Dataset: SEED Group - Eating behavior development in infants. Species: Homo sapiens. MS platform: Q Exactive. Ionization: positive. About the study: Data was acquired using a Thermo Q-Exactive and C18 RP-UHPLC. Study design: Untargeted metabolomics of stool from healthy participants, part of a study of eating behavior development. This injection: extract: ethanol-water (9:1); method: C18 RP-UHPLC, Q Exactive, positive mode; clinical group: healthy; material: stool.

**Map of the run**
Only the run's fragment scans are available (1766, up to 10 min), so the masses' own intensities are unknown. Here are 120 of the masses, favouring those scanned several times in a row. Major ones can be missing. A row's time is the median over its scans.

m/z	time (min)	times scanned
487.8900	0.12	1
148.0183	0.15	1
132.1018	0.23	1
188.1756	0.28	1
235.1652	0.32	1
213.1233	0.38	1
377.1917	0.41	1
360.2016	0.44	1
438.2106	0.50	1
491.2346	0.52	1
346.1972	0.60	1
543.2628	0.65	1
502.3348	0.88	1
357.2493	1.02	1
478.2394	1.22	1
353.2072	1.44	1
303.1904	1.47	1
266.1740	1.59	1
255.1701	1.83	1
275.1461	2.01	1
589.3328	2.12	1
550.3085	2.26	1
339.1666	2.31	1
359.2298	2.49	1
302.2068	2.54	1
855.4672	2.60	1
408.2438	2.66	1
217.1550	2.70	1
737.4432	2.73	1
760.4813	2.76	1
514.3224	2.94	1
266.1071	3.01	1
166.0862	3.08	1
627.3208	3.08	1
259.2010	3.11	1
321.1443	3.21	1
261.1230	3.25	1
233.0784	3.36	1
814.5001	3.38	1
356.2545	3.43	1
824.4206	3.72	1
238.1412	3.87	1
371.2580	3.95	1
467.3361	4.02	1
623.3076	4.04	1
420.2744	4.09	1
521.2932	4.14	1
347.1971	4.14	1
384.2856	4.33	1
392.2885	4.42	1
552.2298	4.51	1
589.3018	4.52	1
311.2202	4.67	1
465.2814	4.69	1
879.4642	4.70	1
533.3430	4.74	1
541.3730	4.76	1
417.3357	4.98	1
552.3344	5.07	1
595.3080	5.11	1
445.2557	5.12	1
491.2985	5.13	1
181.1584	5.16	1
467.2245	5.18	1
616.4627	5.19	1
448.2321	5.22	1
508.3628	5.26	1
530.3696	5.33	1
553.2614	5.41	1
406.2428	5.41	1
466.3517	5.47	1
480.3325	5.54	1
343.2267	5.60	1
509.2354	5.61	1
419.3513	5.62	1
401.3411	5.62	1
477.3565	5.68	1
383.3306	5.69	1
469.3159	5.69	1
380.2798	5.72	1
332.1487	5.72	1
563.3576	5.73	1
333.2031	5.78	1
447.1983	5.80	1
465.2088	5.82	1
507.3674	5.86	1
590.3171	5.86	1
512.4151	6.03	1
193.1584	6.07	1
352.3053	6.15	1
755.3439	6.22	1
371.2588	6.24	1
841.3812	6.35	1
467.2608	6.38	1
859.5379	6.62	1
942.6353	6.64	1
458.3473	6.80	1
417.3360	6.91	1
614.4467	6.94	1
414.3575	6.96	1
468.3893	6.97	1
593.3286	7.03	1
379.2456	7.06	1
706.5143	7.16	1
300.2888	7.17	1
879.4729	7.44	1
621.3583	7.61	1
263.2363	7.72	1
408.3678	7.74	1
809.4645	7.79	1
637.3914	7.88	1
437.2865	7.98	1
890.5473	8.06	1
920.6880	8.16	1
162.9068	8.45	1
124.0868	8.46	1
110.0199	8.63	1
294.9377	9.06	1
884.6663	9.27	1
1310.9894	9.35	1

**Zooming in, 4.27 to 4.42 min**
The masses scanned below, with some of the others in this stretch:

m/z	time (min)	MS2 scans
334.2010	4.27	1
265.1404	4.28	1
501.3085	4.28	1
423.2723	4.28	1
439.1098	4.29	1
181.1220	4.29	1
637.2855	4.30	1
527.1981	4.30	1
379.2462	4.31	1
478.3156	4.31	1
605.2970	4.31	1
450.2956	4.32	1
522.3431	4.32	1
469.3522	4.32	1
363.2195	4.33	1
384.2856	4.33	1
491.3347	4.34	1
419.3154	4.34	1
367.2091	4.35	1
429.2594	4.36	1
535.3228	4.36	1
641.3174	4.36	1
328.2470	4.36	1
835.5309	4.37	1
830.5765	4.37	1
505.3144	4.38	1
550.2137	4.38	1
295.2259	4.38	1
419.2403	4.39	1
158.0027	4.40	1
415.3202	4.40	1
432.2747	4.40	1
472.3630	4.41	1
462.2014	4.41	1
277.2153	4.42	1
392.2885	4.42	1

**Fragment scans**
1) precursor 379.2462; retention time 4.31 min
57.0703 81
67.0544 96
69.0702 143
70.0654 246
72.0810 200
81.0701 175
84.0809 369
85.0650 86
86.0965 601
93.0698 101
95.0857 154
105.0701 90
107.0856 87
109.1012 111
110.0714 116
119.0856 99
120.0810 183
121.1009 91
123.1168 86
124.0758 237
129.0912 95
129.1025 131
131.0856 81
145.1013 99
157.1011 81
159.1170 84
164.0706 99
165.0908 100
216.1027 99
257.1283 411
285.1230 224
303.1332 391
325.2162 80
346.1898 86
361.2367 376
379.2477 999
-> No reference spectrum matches. No confident formula. Precursor loses H2O to 361.2367. By mass alone: 159.1170 C12H15+, 157.1011 C12H13+, 145.1013 C11H13+, 131.0856 C10H11+, 129.1025 C6H13N2O+, 129.0912 C7H13O2+, 124.0758 C7H10NO+, 123.1168 C9H15+, 121.1009 C9H13+, 120.0810 C8H10N+, 119.0856 C9H11+, 109.1012 C8H13+, 107.0856 C8H11+, 105.0701 C8H9+, 95.0857 C7H11+, 93.0698 C7H9+, 86.0965 C5H12N+, 85.0650 C5H9O+, 84.0809 C5H10N+, 81.0701 C6H9+, 72.0810 C4H10N+, 70.0654 C4H8N+, 69.0702 C5H9+, 67.0544 C5H7+, 57.0703 C4H9+. Possible markers: 120.0810 (phenylalanine immonium), 86.0965 (leucine or isoleucine immonium), 84.0809 (lysine or pipecolate immonium).

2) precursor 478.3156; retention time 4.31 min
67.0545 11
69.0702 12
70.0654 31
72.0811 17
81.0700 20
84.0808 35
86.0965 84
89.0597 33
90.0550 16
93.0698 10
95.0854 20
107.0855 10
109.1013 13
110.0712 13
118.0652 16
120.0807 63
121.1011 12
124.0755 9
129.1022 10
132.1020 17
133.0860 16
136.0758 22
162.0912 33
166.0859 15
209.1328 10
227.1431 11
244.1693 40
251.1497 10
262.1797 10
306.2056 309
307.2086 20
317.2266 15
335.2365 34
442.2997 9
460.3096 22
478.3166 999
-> Ion formula probably C27H44NO6+.
Fragment ions: 478.3166 C27H44NO6+ (precursor) | 335.2365 C24H31O+ | 317.2266 C24H29+ | 306.2056 C18H28NO3+ | 244.1693 C16H22NO+ | 166.0859 C9H12NO2+ | 162.0912 C10H12NO+ | 136.0758 C8H10NO+ | 132.1020 C6H14NO2+ | 121.1011 C9H13+ | 120.0807 C8H10N+ | 118.0652 C8H8N+ | 109.1013 C8H13+ | 95.0854 C7H11+ | 90.0550 C3H8NO2+ | 86.0965 C5H12N+ | 84.0808 C5H10N+ | 81.0700 C6H9+ | 72.0811 C4H10N+ | 70.0654 C4H8N+ | 69.0702 C5H9+

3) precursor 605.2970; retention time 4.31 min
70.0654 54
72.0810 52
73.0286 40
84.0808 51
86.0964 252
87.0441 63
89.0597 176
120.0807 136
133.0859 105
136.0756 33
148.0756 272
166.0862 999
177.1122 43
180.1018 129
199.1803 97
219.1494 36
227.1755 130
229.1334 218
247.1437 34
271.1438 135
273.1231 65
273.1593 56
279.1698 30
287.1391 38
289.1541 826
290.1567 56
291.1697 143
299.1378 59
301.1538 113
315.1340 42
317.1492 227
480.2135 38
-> C33H41N4O7+; most likely C33H40N4O7 as [M+H]+. No structure assigned. This scan alone may not settle the call.
Fragment ions: 317.1492 C17H21N2O4+ | 315.1340 C17H19N2O4+ | 301.1538 C17H21N2O3+ | 299.1378 C17H19N2O3+ | 291.1697 C16H23N2O3+ | 289.1541 C16H21N2O3+ | 273.1593 C16H21N2O2+ | 273.1231 C15H17N2O3+ | 271.1438 C16H19N2O2+ | 229.1334 C14H17N2O+ | 227.1755 C12H23N2O2+ | 199.1803 C11H23N2O+ | 180.1018 C10H14NO2+ | 166.0862 C9H12NO2+ | 148.0756 C9H10NO+ | 120.0807 C8H10N+ | 87.0441 C4H7O2+ | 86.0964 C5H12N+ | 84.0808 C5H10N+ | 73.0286 C3H5O2+ | 72.0810 C4H10N+ | 70.0654 C4H8N+

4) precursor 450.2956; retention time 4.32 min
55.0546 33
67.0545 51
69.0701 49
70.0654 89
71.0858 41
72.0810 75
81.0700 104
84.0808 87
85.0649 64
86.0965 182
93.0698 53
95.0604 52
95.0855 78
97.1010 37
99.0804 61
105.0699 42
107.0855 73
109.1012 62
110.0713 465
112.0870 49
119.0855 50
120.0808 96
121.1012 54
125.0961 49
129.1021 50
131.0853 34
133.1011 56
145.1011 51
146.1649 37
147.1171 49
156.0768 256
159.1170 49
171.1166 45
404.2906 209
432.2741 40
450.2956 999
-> Ion formula probably C24H40N3O5+.
Fragment ions: 450.2956 C24H40N3O5+ (precursor) | 404.2906 C23H38N3O3+ (loss of CH2O2) | 171.1166 C13H15+ | 159.1170 C12H15+ | 156.0768 C6H10N3O2+ | 147.1171 C11H15+ | 146.1649 C7H20N3+ | 145.1011 C11H13+ | 133.1011 C10H13+ | 131.0853 C10H11+ | 129.1021 C6H13N2O+ | 125.0961 C8H13O+ | 121.1012 C9H13+ | 120.0808 C8H10N+ | 119.0855 C9H11+ | 112.0870 C5H10N3+ | 110.0713 C5H8N3+ | 109.1012 C8H13+ | 107.0855 C8H11+ | 105.0699 C8H9+ | 99.0804 C6H11O+ | 97.1010 C7H13+ | 95.0855 C7H11+ | 95.0604 C5H7N2+ | 93.0698 C7H9+ | 86.0965 C5H12N+ | 85.0649 C5H9O+ | 84.0808 C5H10N+ | 81.0700 C6H9+ | 72.0810 C4H10N+ | 71.0858 C5H11+ | 70.0654 C4H8N+ | 69.0701 C5H9+ | 67.0545 C5H7+ | 55.0546 C4H7+

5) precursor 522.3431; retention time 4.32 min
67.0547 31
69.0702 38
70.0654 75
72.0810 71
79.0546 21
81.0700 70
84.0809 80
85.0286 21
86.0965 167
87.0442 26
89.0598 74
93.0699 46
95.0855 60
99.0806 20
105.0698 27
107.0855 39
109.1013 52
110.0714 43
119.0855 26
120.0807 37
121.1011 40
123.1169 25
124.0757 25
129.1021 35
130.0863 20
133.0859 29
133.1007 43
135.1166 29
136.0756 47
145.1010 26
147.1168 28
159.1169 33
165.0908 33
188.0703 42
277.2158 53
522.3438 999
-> Ion formula probably C29H48NO7+. This scan alone may not settle the call.
Fragment ions: 522.3438 C29H48NO7+ (precursor) | 277.2158 C18H29O2+ | 188.0703 C11H10NO2+ | 165.0908 C10H13O2+ | 159.1169 C12H15+ | 147.1168 C11H15+ | 145.1010 C11H13+ | 136.0756 C8H10NO+ | 135.1166 C10H15+ | 133.1007 C10H13+ | 130.0863 C6H12NO2+ | 124.0757 C7H10NO+ | 123.1169 C9H15+ | 121.1011 C9H13+ | 120.0807 C8H10N+ | 119.0855 C9H11+ | 109.1013 C8H13+ | 107.0855 C8H11+ | 105.0698 C8H9+ | 99.0806 C6H11O+ | 95.0855 C7H11+ | 93.0699 C7H9+ | 87.0442 C4H7O2+ | 86.0965 C5H12N+ | 85.0286 C4H5O2+ | 84.0809 C5H10N+ | 81.0700 C6H9+ | 79.0546 C6H7+ | 72.0810 C4H10N+ | 70.0654 C4H8N+ | 69.0702 C5H9+ | 67.0547 C5H7+

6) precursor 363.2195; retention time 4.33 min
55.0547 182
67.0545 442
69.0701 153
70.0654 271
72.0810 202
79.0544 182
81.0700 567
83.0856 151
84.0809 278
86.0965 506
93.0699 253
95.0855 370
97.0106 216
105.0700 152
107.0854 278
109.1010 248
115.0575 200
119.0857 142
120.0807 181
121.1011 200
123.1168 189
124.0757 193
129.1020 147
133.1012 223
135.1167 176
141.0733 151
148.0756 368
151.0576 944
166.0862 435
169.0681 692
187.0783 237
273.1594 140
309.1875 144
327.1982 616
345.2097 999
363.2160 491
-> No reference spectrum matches. No confident formula. Precursor loses H2O to 345.2097, 2 H2O to 327.1982, 3 H2O to 309.1875. By mass alone: 135.1167 C10H15+, 133.1012 C10H13+, 124.0757 C7H10NO+, 123.1168 C9H15+, 121.1011 C9H13+, 120.0807 C8H10N+, 119.0857 C9H11+, 109.1010 C8H13+, 107.0854 C8H11+, 105.0700 C8H9+, 95.0855 C7H11+, 93.0699 C7H9+, 86.0965 C5H12N+, 84.0809 C5H10N+, 83.0856 C6H11+, 81.0700 C6H9+, 79.0544 C6H7+, 72.0810 C4H10N+, 70.0654 C4H8N+, 69.0701 C5H9+, 67.0545 C5H7+, 55.0547 C4H7+. Possible markers: 120.0807 (phenylalanine immonium), 86.0965 (leucine or isoleucine immonium), 84.0809 (lysine or pipecolate immonium).

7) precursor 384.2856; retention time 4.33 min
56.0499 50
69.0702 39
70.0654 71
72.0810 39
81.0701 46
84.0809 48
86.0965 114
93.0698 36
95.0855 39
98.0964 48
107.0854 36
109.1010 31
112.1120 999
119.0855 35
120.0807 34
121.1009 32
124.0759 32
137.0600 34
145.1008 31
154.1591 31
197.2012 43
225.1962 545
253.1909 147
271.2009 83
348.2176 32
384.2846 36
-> C20H38N3O4+; most likely C20H37N3O4 as [M+H]+. No structure assigned.
Fragment ions: 384.2846 C20H38N3O4+ (precursor) | 271.2009 C14H27N2O3+ | 253.1909 C14H25N2O2+ | 225.1962 C13H25N2O+ | 197.2012 C12H25N2+ | 112.1120 C7H14N+ | 98.0964 C6H12N+ | 86.0965 C5H12N+ | 84.0809 C5H10N+ | 81.0701 C6H9+ | 70.0654 C4H8N+ | 56.0499 C3H6N+

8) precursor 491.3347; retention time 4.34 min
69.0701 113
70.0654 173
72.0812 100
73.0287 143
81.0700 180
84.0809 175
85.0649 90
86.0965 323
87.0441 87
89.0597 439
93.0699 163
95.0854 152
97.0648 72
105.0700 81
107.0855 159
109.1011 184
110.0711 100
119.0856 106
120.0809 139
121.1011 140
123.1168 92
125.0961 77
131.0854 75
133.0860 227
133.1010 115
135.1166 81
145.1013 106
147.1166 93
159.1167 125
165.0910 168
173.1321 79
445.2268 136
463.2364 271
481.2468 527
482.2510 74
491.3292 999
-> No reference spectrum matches. No confident formula. By mass alone: 173.1321 C13H17+, 159.1167 C12H15+, 147.1166 C11H15+, 145.1013 C11H13+, 135.1166 C10H15+, 133.1010 C10H13+, 133.0860 C6H13O3+, 131.0854 C10H11+, 125.0961 C8H13O+, 123.1168 C9H15+, 121.1011 C9H13+, 120.0809 C8H10N+, 119.0856 C9H11+, 110.0711 C5H8N3+, 109.1011 C8H13+, 107.0855 C8H11+, 105.0700 C8H9+, 97.0648 C6H9O+, 95.0854 C7H11+, 93.0699 C7H9+, 89.0597 C4H9O2+, 87.0441 C4H7O2+, 86.0965 C5H12N+, 85.0649 C5H9O+, 84.0809 C5H10N+, 81.0700 C6H9+, 73.0287 C3H5O2+, 72.0812 C4H10N+, 70.0654 C4H8N+, 69.0701 C5H9+. Possible markers: 133.0860 (polyethylene glycol unit), 120.0809 (phenylalanine immonium), 110.0711 (histidine immonium).

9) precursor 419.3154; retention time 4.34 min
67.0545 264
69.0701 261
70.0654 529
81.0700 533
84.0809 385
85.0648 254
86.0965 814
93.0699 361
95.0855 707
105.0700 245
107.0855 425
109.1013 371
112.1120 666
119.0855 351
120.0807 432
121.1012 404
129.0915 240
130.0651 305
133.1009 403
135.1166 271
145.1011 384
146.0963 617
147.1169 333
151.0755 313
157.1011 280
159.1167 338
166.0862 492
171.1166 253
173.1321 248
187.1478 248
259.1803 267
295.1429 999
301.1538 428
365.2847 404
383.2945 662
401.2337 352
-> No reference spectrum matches. No confident formula. Precursor loses 2 H2O to 383.2945, 3 H2O to 365.2847. By mass alone: 173.1321 C13H17+, 171.1166 C13H15+, 159.1167 C12H15+, 157.1011 C12H13+, 147.1169 C11H15+, 146.0963 C10H12N+, 145.1011 C11H13+, 135.1166 C10H15+, 133.1009 C10H13+, 130.0651 C9H8N+, 129.0915 C7H13O2+, 121.1012 C9H13+, 120.0807 C8H10N+, 119.0855 C9H11+, 112.1120 C7H14N+, 109.1013 C8H13+, 107.0855 C8H11+, 105.0700 C8H9+, 95.0855 C7H11+, 93.0699 C7H9+, 86.0965 C5H12N+, 85.0648 C5H9O+, 84.0809 C5H10N+, 81.0700 C6H9+, 70.0654 C4H8N+, 69.0701 C5H9+, 67.0545 C5H7+. Possible markers: 130.0651 (indole methylene), 120.0807 (phenylalanine immonium), 86.0965 (leucine or isoleucine immonium).

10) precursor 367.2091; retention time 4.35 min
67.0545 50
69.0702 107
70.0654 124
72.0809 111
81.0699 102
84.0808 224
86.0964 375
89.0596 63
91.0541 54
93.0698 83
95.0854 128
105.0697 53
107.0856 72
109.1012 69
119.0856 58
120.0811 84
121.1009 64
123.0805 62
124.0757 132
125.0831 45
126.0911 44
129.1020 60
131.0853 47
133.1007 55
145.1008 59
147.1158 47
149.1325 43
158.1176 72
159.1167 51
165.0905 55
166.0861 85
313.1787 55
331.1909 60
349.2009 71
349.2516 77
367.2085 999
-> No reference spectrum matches. Candidate ion formulas, none certain: C15H31N2O8+ 0.08. Precursor loses 3 H2O to 313.1787. By mass alone: 159.1167 C12H15+, 158.1176 C8H16NO2+, 149.1325 C11H17+, 145.1008 C11H13+, 133.1007 C10H13+, 131.0853 C10H11+, 124.0757 C7H10NO+, 123.0805 C8H11O+, 121.1009 C9H13+, 120.0811 C8H10N+, 119.0856 C9H11+, 109.1012 C8H13+, 107.0856 C8H11+, 105.0697 C8H9+, 95.0854 C7H11+, 93.0698 C7H9+, 91.0541 C7H7+, 89.0596 C4H9O2+, 86.0964 C5H12N+, 84.0808 C5H10N+, 81.0699 C6H9+, 72.0809 C4H10N+, 70.0654 C4H8N+, 69.0702 C5H9+, 67.0545 C5H7+. Possible markers: 120.0811 (phenylalanine immonium), 89.0596 (polyethylene glycol unit), 86.0964 (leucine or isoleucine immonium).

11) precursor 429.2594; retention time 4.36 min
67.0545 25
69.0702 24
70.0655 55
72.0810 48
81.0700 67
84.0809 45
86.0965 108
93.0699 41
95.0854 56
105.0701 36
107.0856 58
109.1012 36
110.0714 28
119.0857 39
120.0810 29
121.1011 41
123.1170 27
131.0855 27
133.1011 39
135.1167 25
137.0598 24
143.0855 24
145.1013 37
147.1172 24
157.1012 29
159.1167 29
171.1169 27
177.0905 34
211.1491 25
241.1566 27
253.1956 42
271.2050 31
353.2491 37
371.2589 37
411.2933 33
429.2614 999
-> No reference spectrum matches. Candidate ion formulas, none certain: C21H37N2O7+ 0.27. By mass alone: 171.1169 C13H15+, 159.1167 C12H15+, 157.1012 C12H13+, 147.1172 C11H15+, 145.1013 C11H13+, 143.0855 C11H11+, 135.1167 C10H15+, 133.1011 C10H13+, 131.0855 C10H11+, 123.1170 C9H15+, 121.1011 C9H13+, 120.0810 C8H10N+, 119.0857 C9H11+, 109.1012 C8H13+, 107.0856 C8H11+, 105.0701 C8H9+, 95.0854 C7H11+, 93.0699 C7H9+, 86.0965 C5H12N+, 84.0809 C5H10N+, 81.0700 C6H9+, 72.0810 C4H10N+, 70.0655 C4H8N+, 69.0702 C5H9+, 67.0545 C5H7+. Possible markers: 120.0810 (phenylalanine immonium), 86.0965 (leucine or isoleucine immonium), 84.0809 (lysine or pipecolate immonium).

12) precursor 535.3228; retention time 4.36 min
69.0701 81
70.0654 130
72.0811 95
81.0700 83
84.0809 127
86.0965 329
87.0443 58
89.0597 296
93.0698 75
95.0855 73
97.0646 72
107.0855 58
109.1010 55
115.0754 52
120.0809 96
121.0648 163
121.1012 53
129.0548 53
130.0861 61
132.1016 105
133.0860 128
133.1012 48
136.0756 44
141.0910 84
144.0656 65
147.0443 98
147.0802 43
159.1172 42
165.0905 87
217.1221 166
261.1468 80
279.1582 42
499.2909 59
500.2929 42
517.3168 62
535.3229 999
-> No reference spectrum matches. Candidate ion formulas, none certain: C25H47N2O10+ 0.35. By mass alone: 159.1172 C12H15+, 144.0656 C6H10NO3+, 141.0910 C8H13O2+, 133.1012 C10H13+, 133.0860 C6H13O3+, 129.0548 C6H9O3+, 121.1012 C9H13+, 121.0648 C8H9O+, 120.0809 C8H10N+, 115.0754 C6H11O2+, 109.1010 C8H13+, 107.0855 C8H11+, 95.0855 C7H11+, 93.0698 C7H9+, 89.0597 C4H9O2+, 87.0443 C4H7O2+, 86.0965 C5H12N+, 84.0809 C5H10N+, 81.0700 C6H9+, 72.0811 C4H10N+, 70.0654 C4H8N+, 69.0701 C5H9+. Possible markers: 133.0860 (polyethylene glycol unit), 120.0809 (phenylalanine immonium), 89.0597 (polyethylene glycol unit).

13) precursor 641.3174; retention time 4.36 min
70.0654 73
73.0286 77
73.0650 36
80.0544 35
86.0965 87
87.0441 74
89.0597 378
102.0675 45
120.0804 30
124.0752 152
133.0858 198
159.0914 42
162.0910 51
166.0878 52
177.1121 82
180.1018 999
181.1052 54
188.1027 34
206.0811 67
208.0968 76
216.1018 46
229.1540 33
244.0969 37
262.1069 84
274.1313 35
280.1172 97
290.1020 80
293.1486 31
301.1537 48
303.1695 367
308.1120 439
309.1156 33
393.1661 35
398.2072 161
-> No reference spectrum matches. No confident formula. By mass alone: 133.0858 C6H13O3+, 89.0597 C4H9O2+, 87.0441 C4H7O2+, 86.0965 C5H12N+, 73.0286 C3H5O2+, 70.0654 C4H8N+. Possible markers: 133.0858 (polyethylene glycol unit), 89.0597 (polyethylene glycol unit).

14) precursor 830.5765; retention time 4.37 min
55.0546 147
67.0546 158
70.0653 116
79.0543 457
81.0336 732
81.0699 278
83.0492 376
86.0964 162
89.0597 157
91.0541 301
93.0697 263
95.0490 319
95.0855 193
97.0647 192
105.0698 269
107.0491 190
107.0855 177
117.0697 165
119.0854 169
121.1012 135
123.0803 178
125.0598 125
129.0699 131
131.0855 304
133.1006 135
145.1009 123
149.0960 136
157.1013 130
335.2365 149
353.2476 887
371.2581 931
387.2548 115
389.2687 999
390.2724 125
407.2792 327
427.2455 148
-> Ion formula probably C48H80NO10+. Another ion of the same compound would help confirm this.
Fragment ions: 407.2792 C24H39O5+ | 389.2687 C24H37O4+ | 371.2581 C24H35O3+ | 353.2476 C24H33O2+ | 335.2365 C24H31O+ | 157.1013 C12H13+ | 149.0960 C10H13O+ | 145.1009 C11H13+ | 133.1006 C10H13+ | 131.0855 C10H11+ | 129.0699 C10H9+ | 125.0598 C7H9O2+ | 123.0803 C8H11O+ | 121.1012 C9H13+ | 119.0854 C9H11+ | 117.0697 C9H9+ | 107.0855 C8H11+ | 107.0491 C7H7O+ | 105.0698 C8H9+ | 97.0647 C6H9O+ | 95.0855 C7H11+ | 95.0490 C6H7O+ | 93.0697 C7H9+ | 91.0541 C7H7+ | 86.0964 C5H12N+ | 83.0492 C5H7O+ | 81.0699 C6H9+ | 81.0336 C5H5O+ | 79.0543 C6H7+ | 70.0653 C4H8N+ | 67.0546 C5H7+ | 55.0546 C4H7+

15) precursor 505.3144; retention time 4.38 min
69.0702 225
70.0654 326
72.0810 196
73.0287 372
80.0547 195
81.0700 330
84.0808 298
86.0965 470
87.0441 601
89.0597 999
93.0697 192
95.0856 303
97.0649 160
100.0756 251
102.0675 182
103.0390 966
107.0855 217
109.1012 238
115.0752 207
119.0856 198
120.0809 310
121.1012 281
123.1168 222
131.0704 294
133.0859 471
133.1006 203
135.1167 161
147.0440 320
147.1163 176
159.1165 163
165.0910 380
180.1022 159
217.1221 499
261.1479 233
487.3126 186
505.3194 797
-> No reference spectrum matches. No confident formula. By mass alone: 159.1165 C12H15+, 147.1163 C11H15+, 135.1167 C10H15+, 133.1006 C10H13+, 133.0859 C6H13O3+, 131.0704 C6H11O3+, 123.1168 C9H15+, 121.1012 C9H13+, 120.0809 C8H10N+, 119.0856 C9H11+, 109.1012 C8H13+, 107.0855 C8H11+, 103.0390 C4H7O3+, 100.0756 C5H10NO+, 97.0649 C6H9O+, 95.0856 C7H11+, 93.0697 C7H9+, 89.0597 C4H9O2+, 87.0441 C4H7O2+, 86.0965 C5H12N+, 84.0808 C5H10N+, 81.0700 C6H9+, 73.0287 C3H5O2+, 72.0810 C4H10N+, 70.0654 C4H8N+, 69.0702 C5H9+. Possible markers: 133.0859 (polyethylene glycol unit), 120.0809 (phenylalanine immonium), 89.0597 (polyethylene glycol unit).

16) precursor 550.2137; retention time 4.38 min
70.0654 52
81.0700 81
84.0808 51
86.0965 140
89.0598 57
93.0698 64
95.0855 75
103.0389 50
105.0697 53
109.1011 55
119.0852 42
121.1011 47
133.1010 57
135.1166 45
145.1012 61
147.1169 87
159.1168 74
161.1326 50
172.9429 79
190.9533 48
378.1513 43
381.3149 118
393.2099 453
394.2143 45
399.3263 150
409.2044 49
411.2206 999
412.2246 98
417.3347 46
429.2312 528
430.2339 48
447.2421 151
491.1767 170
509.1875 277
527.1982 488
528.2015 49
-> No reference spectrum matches. No confident formula. By mass alone: 161.1326 C12H17+, 159.1168 C12H15+, 147.1169 C11H15+, 145.1012 C11H13+, 133.1010 C10H13+, 109.1011 C8H13+, 105.0697 C8H9+, 95.0855 C7H11+, 93.0698 C7H9+, 89.0598 C4H9O2+, 86.0965 C5H12N+, 84.0808 C5H10N+, 81.0700 C6H9+, 70.0654 C4H8N+.

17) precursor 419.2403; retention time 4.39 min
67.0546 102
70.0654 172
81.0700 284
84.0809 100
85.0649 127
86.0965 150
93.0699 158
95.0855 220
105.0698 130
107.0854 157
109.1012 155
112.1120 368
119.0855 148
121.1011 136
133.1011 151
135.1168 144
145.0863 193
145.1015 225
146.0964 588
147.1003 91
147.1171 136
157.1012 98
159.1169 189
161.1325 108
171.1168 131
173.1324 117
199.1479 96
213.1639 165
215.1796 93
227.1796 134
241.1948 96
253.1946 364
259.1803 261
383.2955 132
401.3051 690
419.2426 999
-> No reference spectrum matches. No confident formula. By mass alone: 173.1324 C13H17+, 171.1168 C13H15+, 161.1325 C12H17+, 159.1169 C12H15+, 157.1012 C12H13+, 147.1171 C11H15+, 146.0964 C10H12N+, 145.1015 C11H13+, 145.0863 C7H13O3+, 135.1168 C10H15+, 133.1011 C10H13+, 121.1011 C9H13+, 119.0855 C9H11+, 112.1120 C7H14N+, 109.1012 C8H13+, 107.0854 C8H11+, 105.0698 C8H9+, 95.0855 C7H11+, 93.0699 C7H9+, 86.0965 C5H12N+, 85.0649 C5H9O+, 84.0809 C5H10N+, 81.0700 C6H9+, 70.0654 C4H8N+, 67.0546 C5H7+. Possible markers: 86.0965 (leucine or isoleucine immonium), 70.0654 (proline immonium).

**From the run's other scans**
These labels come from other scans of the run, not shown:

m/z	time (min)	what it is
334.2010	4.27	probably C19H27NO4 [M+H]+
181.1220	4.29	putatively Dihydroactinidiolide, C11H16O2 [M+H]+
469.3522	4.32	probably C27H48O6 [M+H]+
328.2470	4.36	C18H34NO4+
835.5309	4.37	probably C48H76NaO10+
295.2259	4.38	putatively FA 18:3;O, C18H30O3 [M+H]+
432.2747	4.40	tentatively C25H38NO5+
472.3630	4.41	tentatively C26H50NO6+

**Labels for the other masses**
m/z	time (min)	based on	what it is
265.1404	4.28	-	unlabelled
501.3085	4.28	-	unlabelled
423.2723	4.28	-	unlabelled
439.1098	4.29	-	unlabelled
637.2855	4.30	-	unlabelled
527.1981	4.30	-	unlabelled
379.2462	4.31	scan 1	unlabelled
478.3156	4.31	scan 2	tentatively C27H44NO6+
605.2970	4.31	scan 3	probably C33H40N4O7 [M+H]+
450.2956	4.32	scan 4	tentatively C24H40N3O5+
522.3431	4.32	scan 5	tentatively C29H48NO7+
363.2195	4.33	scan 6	unlabelled
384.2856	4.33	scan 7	probably C20H37N3O4 [M+H]+
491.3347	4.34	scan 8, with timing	probably [M+Na]+ of the molecule that gives 469.3522 (C27H48O6)
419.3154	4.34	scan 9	unlabelled
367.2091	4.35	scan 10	unlabelled
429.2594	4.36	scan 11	unlabelled
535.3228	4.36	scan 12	unlabelled
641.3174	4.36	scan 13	unlabelled
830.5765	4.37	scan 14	tentatively C48H80NO10+
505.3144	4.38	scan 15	unlabelled
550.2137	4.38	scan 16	unlabelled
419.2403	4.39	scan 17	unlabelled
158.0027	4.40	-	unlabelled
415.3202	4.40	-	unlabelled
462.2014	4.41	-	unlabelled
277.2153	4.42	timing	probably [M+H-H2O]+ of the molecule that gives 295.2259 (putatively FA 18:3;O)
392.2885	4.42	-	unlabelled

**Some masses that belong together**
- At 4.32 min, 2 masses probably come from one molecule, C27H48O6: 469.3522 [M+H]+ and 491.3347 [M+Na]+.
- At 4.38 min, 2 masses probably come from one molecule, putatively FA 18:3;O (C18H30O3): 295.2259 [M+H]+ and 277.2153 [M+H-H2O]+.